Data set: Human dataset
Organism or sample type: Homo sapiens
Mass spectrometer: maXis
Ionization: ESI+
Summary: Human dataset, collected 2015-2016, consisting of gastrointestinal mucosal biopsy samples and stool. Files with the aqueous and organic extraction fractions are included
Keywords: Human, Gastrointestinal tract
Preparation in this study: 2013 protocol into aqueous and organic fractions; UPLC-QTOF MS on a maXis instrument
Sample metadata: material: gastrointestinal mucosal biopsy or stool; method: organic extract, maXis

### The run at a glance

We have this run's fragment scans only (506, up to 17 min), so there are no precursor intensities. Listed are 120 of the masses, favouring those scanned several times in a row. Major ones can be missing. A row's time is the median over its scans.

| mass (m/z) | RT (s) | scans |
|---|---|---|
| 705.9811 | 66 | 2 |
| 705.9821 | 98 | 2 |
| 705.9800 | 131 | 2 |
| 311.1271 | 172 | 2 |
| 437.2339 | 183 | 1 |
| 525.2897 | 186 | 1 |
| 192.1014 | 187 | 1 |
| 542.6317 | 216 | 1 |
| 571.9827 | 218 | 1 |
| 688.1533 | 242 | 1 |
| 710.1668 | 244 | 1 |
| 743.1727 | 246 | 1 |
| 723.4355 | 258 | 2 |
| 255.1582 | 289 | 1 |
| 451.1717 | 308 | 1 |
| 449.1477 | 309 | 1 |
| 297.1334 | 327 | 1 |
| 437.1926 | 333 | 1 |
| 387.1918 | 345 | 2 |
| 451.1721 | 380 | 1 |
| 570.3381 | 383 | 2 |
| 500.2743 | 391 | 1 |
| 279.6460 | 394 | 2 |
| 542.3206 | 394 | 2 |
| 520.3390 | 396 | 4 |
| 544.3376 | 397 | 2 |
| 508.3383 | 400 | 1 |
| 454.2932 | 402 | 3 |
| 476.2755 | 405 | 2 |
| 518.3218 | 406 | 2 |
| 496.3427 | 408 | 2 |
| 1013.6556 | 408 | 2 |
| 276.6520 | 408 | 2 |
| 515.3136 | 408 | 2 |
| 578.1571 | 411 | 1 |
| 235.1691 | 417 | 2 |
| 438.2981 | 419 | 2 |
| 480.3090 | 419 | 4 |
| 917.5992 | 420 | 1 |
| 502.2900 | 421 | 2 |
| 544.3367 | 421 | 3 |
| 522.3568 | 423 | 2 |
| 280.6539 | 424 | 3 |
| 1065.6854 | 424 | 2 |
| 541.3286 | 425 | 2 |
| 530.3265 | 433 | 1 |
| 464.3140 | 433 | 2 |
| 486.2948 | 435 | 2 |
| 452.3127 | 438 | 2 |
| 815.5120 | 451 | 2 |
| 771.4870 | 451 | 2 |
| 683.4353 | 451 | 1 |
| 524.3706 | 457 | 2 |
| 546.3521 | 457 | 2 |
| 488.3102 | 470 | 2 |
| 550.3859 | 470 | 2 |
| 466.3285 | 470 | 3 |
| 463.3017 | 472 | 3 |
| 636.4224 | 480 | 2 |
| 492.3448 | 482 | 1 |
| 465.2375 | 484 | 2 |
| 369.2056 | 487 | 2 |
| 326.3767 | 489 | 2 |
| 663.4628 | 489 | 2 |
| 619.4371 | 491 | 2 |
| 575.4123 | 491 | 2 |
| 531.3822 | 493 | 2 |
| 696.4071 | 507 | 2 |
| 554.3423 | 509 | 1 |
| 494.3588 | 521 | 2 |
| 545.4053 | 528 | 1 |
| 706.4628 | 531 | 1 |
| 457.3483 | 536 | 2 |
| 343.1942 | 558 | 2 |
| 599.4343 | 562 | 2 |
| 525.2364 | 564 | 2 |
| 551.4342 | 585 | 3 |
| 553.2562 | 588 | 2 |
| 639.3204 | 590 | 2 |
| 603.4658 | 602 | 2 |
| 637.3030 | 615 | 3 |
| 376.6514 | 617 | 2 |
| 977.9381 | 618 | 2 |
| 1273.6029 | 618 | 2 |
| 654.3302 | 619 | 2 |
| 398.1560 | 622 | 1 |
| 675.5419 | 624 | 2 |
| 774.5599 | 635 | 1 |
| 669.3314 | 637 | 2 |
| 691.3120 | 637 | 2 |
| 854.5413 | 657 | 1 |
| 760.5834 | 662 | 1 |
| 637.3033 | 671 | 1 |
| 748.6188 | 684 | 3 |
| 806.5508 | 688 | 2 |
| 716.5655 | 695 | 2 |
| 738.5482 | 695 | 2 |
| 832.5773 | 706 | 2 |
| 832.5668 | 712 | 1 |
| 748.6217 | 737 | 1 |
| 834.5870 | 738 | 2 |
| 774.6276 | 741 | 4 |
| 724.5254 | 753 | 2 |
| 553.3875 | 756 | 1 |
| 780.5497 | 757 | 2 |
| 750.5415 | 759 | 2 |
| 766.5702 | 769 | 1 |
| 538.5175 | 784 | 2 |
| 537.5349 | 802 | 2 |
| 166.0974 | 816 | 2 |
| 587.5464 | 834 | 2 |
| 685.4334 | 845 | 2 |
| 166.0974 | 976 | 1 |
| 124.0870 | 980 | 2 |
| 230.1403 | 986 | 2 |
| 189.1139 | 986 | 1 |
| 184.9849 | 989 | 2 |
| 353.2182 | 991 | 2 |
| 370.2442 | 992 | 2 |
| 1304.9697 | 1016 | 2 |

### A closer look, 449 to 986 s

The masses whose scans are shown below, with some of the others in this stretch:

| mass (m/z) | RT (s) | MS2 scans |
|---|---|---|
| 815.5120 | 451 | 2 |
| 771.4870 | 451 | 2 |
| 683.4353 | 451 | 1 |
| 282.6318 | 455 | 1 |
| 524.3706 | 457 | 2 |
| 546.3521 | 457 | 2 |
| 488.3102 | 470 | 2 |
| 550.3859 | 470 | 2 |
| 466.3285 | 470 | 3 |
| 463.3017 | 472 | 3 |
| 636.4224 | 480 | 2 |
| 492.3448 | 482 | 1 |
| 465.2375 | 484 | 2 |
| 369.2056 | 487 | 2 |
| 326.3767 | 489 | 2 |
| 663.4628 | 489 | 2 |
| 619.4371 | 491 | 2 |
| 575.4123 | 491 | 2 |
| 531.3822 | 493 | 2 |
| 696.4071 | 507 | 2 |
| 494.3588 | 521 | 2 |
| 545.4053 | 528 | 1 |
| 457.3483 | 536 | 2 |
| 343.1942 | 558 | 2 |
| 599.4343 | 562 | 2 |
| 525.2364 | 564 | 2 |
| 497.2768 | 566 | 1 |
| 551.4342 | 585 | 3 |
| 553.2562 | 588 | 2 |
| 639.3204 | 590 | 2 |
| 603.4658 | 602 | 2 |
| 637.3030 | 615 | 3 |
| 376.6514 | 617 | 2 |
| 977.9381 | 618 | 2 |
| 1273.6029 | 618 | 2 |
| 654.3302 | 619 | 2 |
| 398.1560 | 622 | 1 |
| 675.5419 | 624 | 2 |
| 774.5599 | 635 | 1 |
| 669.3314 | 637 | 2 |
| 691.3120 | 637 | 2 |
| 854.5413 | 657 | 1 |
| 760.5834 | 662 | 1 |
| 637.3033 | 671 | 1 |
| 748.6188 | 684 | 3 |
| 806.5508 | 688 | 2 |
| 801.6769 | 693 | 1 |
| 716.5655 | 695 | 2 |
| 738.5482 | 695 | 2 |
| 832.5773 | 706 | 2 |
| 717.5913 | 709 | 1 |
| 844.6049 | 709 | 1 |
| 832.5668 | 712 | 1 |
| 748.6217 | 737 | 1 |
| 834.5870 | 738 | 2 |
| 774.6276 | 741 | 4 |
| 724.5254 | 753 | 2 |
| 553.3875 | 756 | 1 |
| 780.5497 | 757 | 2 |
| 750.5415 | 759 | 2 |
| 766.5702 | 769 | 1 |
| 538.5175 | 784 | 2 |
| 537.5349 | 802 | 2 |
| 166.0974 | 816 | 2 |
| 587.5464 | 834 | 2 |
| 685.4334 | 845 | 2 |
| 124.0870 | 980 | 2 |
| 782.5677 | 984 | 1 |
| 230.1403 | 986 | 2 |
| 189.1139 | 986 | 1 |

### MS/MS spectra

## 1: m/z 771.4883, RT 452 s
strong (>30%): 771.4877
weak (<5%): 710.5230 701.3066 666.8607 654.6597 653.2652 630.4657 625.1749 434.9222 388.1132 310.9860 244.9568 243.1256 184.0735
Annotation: Ion formula probably C40H72N2O10P+.

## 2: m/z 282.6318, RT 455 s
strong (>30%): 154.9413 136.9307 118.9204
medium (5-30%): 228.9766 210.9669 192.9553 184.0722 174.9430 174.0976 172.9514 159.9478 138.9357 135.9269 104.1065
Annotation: Likely inorganic or metal-containing ion. (p = 0.80)

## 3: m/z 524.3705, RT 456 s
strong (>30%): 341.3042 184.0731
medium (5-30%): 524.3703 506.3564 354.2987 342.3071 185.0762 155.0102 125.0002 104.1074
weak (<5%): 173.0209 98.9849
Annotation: LPC 18:0, C26H54NO7P, [M+H]+; lysophosphatidylcholine by its class-specific fragments. The spectrum gives chain length, not branching or attachment site.
Fragment ions:
- 104.1074 C5H14NO+
- 125.0002 C2H6O4P+
- 155.0102 C3H8O5P+
- 173.0209 C3H10O6P+
- 341.3042 C21H41O3+
- 354.2987 C21H40NO3+
- 506.3564 C26H53NO6P+ (H2O lost)
- 524.3703 precursor

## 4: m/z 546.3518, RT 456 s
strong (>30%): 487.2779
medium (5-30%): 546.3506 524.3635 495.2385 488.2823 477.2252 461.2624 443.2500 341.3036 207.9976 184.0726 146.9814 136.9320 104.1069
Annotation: Comes out with scan 3, and the two masses fit one molecule, C26H54NO7P, as [M+H]+ there and [M+Na]+ here. C26H54NO7P, [M+Na]+: LPC 18:0 or an isomer (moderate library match). Belongs to lysophosphatidylcholine.
Fragment ions:
- 104.1069 C5H14NO+
- 146.9814 C2H5NaO4P+
- 341.3036 C21H41O3+
- 443.2500 C21H41NaO6P+
- 487.2779 C23H45NaO7P+ (C3H9N lost)
- 546.3506 precursor

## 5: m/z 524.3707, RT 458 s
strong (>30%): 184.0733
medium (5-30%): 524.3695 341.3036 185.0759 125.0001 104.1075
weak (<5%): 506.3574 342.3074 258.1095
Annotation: lysophosphatidylcholine; LPC 18:0; C26H54NO7P; [M+H]+.
Fragment ions:
- 104.1075 C5H14NO+
- 125.0001 C2H6O4P+
- 341.3036 C21H41O3+
- 506.3574 C26H53NO6P+ (H2O lost)
- 524.3695 precursor

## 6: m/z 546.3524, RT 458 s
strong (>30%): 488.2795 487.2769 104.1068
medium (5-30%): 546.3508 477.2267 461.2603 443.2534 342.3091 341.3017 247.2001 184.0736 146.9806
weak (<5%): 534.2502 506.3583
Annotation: Appears at about the same time as scan 3, and the two masses fit one molecule, C26H54NO7P, as [M+H]+ there and [M+Na]+ here. [M+Na]+ of LPC 18:0, C26H54NO7P. (p = 0.92).
Fragment ions:
- 104.1068 C5H14NO+
- 146.9806 C2H5NaO4P+
- 341.3017 C21H41O3+
- 443.2534 C21H41NaO6P+
- 461.2603 C21H43NaO7P+ (C5H11N lost)
- 487.2769 C23H45NaO7P+ (C3H9N lost)
- 546.3508 precursor

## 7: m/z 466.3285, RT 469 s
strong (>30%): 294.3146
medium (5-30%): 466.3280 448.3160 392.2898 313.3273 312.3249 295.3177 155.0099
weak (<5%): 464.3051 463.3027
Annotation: Likely formula C23H48NO6P ([M+H]+, ion C23H49NO6P+). (p = 0.98). Likely class: Glycerophospholipids.
Candidates for C23H48NO6P [M+H]+, with the chance of each:
- 9% CCCCCCCCC=CCCCCCCCCNCCOP(=O)(O)OCC(O)CO (in silico)
- 91% other
Fragment ions:
- 155.0099 C3H8O5P+
- 294.3146 C20H40N+
- 312.3249 C20H42NO+
- 392.2898 C20H43NO4P+ (C3H6O2 lost)
- 448.3160 C23H47NO5P+ (H2O lost)
- 466.3280 precursor

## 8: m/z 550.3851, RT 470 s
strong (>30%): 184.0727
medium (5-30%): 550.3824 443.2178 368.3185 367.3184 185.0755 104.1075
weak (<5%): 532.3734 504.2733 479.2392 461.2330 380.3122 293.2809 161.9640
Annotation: lysophosphatidylcholine; LPC 20:1; C28H56NO7P; [M+H]+. Double-bond position and branching are not determined.
Fragment ions:
- 104.1075 C5H14NO+
- 367.3184 C23H43O3+
- 380.3122 C23H42NO3+
- 532.3734 C28H55NO6P+ (H2O lost)
- 550.3824 precursor

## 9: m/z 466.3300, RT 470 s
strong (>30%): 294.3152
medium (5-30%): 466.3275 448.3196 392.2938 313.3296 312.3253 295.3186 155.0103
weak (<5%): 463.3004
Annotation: Likely formula C23H48NO6P ([M+H]+, ion C23H49NO6P+). (p = 0.98).
Candidates for C23H48NO6P [M+H]+, with the chance of each:
- 9% CCCCCCCCC=CCCCCCCCCNCCOP(=O)(O)OCC(O)CO (in silico)
- 91% other
Fragment ions:
- 155.0103 C3H8O5P+
- 294.3152 C20H40N+
- 312.3253 C20H42NO+
- 392.2938 C20H43NO4P+ (C3H6O2 lost)
- 448.3196 C23H47NO5P+ (H2O lost)
- 466.3275 precursor

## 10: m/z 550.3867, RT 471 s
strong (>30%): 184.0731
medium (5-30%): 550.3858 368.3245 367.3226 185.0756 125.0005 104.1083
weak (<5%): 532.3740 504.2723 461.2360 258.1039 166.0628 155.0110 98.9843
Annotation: [M+H]+ of LPC 20:1, C28H56NO7P. (p = 0.95).
Fragment ions:
- 98.9843 H4O4P+
- 125.0005 C2H6O4P+
- 166.0628 C5H13NO3P+
- 532.3740 C28H55NO6P+ (H2O lost)
- 550.3858 precursor

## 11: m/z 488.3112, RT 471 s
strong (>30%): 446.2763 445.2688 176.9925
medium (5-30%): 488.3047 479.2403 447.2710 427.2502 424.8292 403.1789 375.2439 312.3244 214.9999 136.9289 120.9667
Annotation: Appears at about the same time as scan 7, and the two masses fit one molecule, C23H48NO6P, as [M+H]+ there and [M+Na]+ here. Likely the lipid LPE O-18:1 (C23H48NO6P, [M+Na]+). (p = 0.76).
Fragment ions:
- 176.9925 C3H7NaO5P+
- 312.3244 C20H42NO+
- 445.2688 C21H43NaO6P+ (C2H5N lost)
- 488.3047 precursor

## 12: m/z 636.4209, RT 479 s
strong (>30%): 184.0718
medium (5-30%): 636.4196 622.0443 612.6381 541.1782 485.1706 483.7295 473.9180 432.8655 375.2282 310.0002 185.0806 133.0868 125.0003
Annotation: Ion formula probably C32H63NO9P+. (p = 0.54).
Fragment ions:
- 125.0003 C2H6O4P+
- 185.0806 C9H13O4+
- 375.2282 C19H36O5P+
- 636.4196 precursor

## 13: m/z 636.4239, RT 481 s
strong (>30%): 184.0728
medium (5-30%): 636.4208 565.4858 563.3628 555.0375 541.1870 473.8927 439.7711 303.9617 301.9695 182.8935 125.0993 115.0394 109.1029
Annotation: A weak lead: PS O-26:1, C32H62NO9P, [M+H]+. (p = 0.56).
Fragment ions:
- 115.0394 C5H7O3+
- 636.4208 precursor

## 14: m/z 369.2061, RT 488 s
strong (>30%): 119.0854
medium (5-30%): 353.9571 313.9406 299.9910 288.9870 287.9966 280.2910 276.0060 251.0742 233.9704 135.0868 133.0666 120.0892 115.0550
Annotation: Ion formula probably C23H29O4+. (p = 0.56).
Fragment ions:
- 115.0550 C9H7+
- 119.0854 C9H11+

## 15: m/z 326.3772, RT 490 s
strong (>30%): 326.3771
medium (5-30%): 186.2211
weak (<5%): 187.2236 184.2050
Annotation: Didecyl-dimethylammonium, CCCCCCCCCC[N+](C)(C)CCCCCCCCCC or a close isomer (C22H48N, [M]+). (p = 0.95). Likely class: Organonitrogen compounds.
Candidates for C22H48N [M]+, with the chance of each:
- 48% Didecyl-dimethylammonium, CCCCCCCCCC[N+](C)(C)CCCCCCCCCC
- 52% other
Fragment ions:
- 184.2050 C12H26N+
- 186.2211 C12H28N+
- 326.3771 precursor

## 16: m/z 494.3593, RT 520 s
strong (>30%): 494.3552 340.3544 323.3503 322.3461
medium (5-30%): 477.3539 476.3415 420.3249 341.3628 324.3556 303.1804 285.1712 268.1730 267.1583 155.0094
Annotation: Likely the lipid LPE O-20:1 (C25H52NO6P, [M+H]+). (p = 0.90).
Fragment ions:
- 155.0094 C3H8O5P+
- 322.3461 C22H44N+
- 340.3544 C22H46NO+
- 420.3249 C22H47NO4P+ (C3H6O2 lost)
- 494.3552 precursor

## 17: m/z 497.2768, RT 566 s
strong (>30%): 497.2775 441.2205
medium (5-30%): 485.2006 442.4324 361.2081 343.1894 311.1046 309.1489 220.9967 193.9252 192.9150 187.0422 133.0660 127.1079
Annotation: Ion formula probably C28H43NaO4P+. Another ion of the same compound would help confirm this.

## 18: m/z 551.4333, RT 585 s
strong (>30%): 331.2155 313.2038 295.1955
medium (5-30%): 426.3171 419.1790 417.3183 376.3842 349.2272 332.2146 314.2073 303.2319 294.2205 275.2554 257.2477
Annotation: Formula: undetermined. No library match.

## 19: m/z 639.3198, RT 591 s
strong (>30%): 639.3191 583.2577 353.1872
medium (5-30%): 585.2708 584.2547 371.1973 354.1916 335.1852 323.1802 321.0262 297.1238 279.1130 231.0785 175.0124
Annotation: Precursor loses C4H8 to 583.2577. Formula: undetermined. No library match.

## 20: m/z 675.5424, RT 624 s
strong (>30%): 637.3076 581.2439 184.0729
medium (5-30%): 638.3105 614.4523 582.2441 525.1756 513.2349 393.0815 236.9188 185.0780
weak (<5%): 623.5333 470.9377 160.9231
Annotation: SM 32:1;O2, C37H75N2O6P, [M+H]+; sphingomyelin by its class-specific fragments. Sum composition; the individual chains are not resolved.

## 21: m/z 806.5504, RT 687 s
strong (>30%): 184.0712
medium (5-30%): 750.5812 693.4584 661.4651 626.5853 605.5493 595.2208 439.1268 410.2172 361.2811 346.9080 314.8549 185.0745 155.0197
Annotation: Ion formula probably C42H81NO11P+. This scan alone may not settle the call. (p = 0.78).
Fragment ions:
- 410.2172 C21H32NO7+
- 605.5493 C39H73O4+

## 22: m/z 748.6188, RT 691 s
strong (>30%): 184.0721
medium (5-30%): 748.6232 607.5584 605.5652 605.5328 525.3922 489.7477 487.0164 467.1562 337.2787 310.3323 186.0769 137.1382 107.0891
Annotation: Level 3: PC O-34:0 | C42H86NO7P | [M+H]+.
Fragment ions:
- 525.3922 C27H58O7P+
- 748.6232 precursor

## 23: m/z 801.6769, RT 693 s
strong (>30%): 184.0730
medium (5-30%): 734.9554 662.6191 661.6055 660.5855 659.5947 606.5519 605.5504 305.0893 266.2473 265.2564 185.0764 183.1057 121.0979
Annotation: Ion formula probably C46H94N2O6P+. (p = 0.59).
Fragment ions:
- 121.0979 C4H13N2O2+
- 266.2473 C17H32NO+
- 606.5519 C35H77NO4P+
- 662.6191 C39H85NO4P+

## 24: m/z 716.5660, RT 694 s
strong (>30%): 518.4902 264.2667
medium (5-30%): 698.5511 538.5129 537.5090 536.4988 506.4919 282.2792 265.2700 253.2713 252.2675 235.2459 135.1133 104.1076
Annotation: Likely formula C40H77NO9 ([M+H]+, ion C40H78NO9+). (p = 0.94). Likely class: Sphingolipids.
Fragment ions:
- 104.1076 C5H14NO+
- 252.2675 C17H34N+
- 264.2667 C18H34N+
- 282.2792 C18H36NO+
- 506.4919 C33H64NO2+
- 518.4902 C34H64NO2+
- 536.4988 C34H66NO3+
- 698.5511 C40H76NO8+ (H2O lost)

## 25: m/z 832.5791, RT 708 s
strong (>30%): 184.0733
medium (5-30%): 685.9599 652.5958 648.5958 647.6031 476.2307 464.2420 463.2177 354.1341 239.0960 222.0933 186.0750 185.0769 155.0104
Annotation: PC 40:7, C48H82NO8P, [M+H]+; phosphatidylcholine by its class-specific fragments. Sum composition; the individual chains are not resolved.
Fragment ions:
- 155.0104 C3H8O5P+
- 354.1341 C20H20NO5+
- 464.2420 C21H39NO8P+

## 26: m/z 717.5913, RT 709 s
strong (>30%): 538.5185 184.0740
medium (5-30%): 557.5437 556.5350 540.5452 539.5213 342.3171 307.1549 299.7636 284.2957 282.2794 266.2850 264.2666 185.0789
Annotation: sphingomyelin; SM 35:1;O2; C40H81N2O6P; [M+H]+.
Fragment ions:
- 264.2666 C18H34N+
- 266.2850 C18H36N+
- 282.2794 C18H36NO+
- 284.2957 C18H38NO+
- 342.3171 C24H40N+
- 538.5185 C34H68NO3+
- 539.5213 C38H67O+

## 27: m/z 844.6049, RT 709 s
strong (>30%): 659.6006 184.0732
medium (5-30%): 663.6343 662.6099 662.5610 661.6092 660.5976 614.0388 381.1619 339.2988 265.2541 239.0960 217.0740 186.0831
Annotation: phosphatidylserine; PS 40:2; C46H86NO10P; [M+H]+. Sum composition; the individual chains are not resolved.
Fragment ions:
- 265.2541 C18H33O+
- 659.6006 C43H79O4+
- 661.6092 C43H81O4+
- 662.5610 C41H77NO3P+
- 662.6099 C42H80NO4+

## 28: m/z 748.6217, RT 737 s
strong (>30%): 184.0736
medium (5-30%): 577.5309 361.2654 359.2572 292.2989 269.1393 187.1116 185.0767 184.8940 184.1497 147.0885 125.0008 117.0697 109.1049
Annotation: Level 3: PC O-34:0 | C42H86NO7P | [M+H]+. Sum composition; the individual chains are not resolved.
Fragment ions:
- 117.0697 C9H9+
- 125.0008 C2H6O4P+
- 187.1116 C13H15O+
- 292.2989 C20H38N+
- 359.2572 C23H35O3+
- 577.5309 C34H74O4P+

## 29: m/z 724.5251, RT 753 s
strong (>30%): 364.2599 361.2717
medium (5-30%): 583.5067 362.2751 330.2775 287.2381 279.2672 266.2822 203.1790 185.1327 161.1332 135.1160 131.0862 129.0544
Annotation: [M+H]+ of PE O-36:5, C41H74NO7P. (p = 0.95).
Fragment ions:
- 129.0544 C6H9O3+
- 131.0862 C10H11+
- 135.1160 C10H15+
- 161.1332 C12H17+
- 185.1327 C14H17+
- 203.1790 C15H23+
- 266.2822 C18H36N+
- 279.2672 C19H35O+
- 287.2381 C20H31O+
- 330.2775 C22H36NO+
- 361.2717 C23H37O3+
- 583.5067 C39H67O3+

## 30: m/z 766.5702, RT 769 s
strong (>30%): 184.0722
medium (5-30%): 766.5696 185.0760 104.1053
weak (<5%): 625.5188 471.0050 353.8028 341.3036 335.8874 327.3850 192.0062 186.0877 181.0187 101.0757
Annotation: Ion formula C44H81NO7P+; adduct and structure open. (p = 0.98). Likely class: Glycerophospholipids.
Fragment ions:
- 104.1053 C5H14NO+
- 186.0877 C5H17NO4P+
- 766.5696 precursor

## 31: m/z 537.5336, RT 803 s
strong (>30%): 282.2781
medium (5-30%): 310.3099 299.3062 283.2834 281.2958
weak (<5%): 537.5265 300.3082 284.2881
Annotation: Likely formula C34H68N2O2 ([M+H]+, ion C34H69N2O2+). (p = 0.96).
Candidates for C34H68N2O2 [M+H]+, with the chance of each:
- 38% N-[2-(hexadecanoylamino)ethyl]hexadecanamide, CCCCCCCCCCCCCCCC(=O)NCCNC(=O)CCCCCCCCCCCCCCC
- 62% other
Fragment ions:
- 281.2958 C18H37N2+
- 282.2781 C18H36NO+
- 299.3062 C18H39N2O+
- 310.3099 C20H40NO+

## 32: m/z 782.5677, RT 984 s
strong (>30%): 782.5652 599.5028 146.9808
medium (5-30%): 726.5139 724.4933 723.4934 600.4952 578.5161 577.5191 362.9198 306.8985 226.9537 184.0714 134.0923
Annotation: Ion formula probably C44H81NO8P+. (p = 0.76). Likely class: Glycerophospholipids.
Fragment ions:
- 577.5191 C37H69O4+
- 599.5028 C39H67O4+
- 600.4952 C38H66NO4+
- 723.4934 C41H72O8P+ (C3H9N lost)
- 724.4933 C40H71NO8P+ (C4H10 lost)
- 782.5652 precursor

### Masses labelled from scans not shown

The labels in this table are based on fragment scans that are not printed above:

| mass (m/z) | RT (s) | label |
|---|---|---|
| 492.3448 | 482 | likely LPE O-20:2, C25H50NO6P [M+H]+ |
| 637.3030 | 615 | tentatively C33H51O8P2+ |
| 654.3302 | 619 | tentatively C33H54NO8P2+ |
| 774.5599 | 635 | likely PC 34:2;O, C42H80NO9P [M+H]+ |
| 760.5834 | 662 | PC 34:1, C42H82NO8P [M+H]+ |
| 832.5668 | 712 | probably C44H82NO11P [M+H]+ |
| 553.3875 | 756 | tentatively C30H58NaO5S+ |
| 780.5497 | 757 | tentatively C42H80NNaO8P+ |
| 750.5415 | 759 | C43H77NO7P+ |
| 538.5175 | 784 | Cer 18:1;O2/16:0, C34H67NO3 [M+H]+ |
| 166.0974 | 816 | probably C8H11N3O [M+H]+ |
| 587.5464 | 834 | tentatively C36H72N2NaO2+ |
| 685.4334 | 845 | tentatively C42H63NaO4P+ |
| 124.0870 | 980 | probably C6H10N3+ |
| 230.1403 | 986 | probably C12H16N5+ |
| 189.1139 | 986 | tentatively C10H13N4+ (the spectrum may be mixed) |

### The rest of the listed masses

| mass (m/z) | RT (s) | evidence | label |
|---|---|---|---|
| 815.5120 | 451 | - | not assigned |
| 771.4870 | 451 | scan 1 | tentatively C40H72N2O10P+ |
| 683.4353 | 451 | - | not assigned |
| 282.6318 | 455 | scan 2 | probably an inorganic or metal-containing ion |
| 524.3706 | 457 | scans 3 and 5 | LPC 18:0, C26H54NO7P [M+H]+ |
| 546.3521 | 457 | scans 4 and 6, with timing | probably [M+Na]+ of the molecule that gives 524.3706 (LPC 18:0) |
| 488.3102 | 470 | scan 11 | likely LPE O-18:1, C23H48NO6P [M+Na]+ |
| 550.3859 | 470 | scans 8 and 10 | LPC 20:1, C28H56NO7P [M+H]+ |
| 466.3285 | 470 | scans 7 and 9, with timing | probably [M+H]+ of the molecule that gives 488.3102 (likely LPE O-18:1) |
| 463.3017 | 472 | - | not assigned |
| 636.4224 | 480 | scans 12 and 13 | tentatively PS O-26:1, C32H62NO9P [M+H]+ |
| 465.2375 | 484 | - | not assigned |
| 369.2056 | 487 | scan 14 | tentatively C23H29O4+ |
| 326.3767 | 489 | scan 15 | Didecyl-dimethylammonium or an isomer, C22H48N [M]+, usually a lab contaminant |
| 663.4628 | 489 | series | likely a PEG-type polymer or detergent, one of a series 44.026 Da apart in neutral mass |
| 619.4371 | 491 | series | likely a PEG-type polymer or detergent, one of a series 44.026 Da apart in neutral mass |
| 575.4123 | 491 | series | likely a PEG-type polymer or detergent, one of a series 44.026 Da apart in neutral mass |
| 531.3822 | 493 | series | likely a PEG-type polymer or detergent, one of a series 44.026 Da apart in neutral mass |
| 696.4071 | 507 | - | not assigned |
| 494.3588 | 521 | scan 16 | likely LPE O-20:1, C25H52NO6P [M+H]+ |
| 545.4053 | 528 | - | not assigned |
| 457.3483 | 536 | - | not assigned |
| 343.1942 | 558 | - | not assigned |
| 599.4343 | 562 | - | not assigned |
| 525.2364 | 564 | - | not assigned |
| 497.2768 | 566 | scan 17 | tentatively C28H43NaO4P+ |
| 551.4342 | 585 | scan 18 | not assigned |
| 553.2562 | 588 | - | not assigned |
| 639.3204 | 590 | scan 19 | not assigned |
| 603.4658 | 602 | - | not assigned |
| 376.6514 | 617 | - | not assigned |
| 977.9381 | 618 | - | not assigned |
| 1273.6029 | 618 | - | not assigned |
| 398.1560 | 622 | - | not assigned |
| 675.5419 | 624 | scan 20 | SM 32:1;O2, C37H75N2O6P [M+H]+ |
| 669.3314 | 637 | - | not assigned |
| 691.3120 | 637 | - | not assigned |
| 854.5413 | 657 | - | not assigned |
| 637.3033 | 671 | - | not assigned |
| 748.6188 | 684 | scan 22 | PC O-34:0, C42H86NO7P [M+H]+ |
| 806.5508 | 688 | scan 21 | tentatively C42H81NO11P+ |
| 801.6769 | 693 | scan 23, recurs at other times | tentatively C46H94N2O6P+ (perhaps background, or a peak's tail) |
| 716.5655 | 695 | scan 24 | probably C40H77NO9 [M+H]+ |
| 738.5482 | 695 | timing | probably [M+Na]+ of the molecule that gives 716.5655 (C40H77NO9) |
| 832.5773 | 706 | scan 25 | PC 40:7, C48H82NO8P [M+H]+ |
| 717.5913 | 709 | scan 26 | SM 35:1;O2, C40H81N2O6P [M+H]+ |
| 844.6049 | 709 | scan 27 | PS 40:2, C46H86NO10P [M+H]+ |
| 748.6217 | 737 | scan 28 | PC O-34:0, C42H86NO7P [M+H]+ |
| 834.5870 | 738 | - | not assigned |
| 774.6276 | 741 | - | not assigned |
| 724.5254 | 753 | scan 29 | PE O-36:5, C41H74NO7P [M+H]+ |
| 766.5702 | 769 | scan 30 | C44H81NO7P+ |
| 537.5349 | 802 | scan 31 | probably C34H68N2O2 [M+H]+ |
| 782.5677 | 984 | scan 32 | tentatively C44H81NO8P+ |

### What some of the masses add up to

- At 457 s, 2 masses probably come from one molecule, LPC 18:0 (C26H54NO7P): 524.3706 [M+H]+ and 546.3521 [M+Na]+.
- At 470 s, 2 masses probably come from one molecule, likely LPE O-18:1 (C23H48NO6P): 488.3102 [M+Na]+ and 466.3285 [M+H]+.
- At 695 s, 2 masses probably come from one molecule, C40H77NO9: 716.5655 [M+H]+ and 738.5482 [M+Na]+.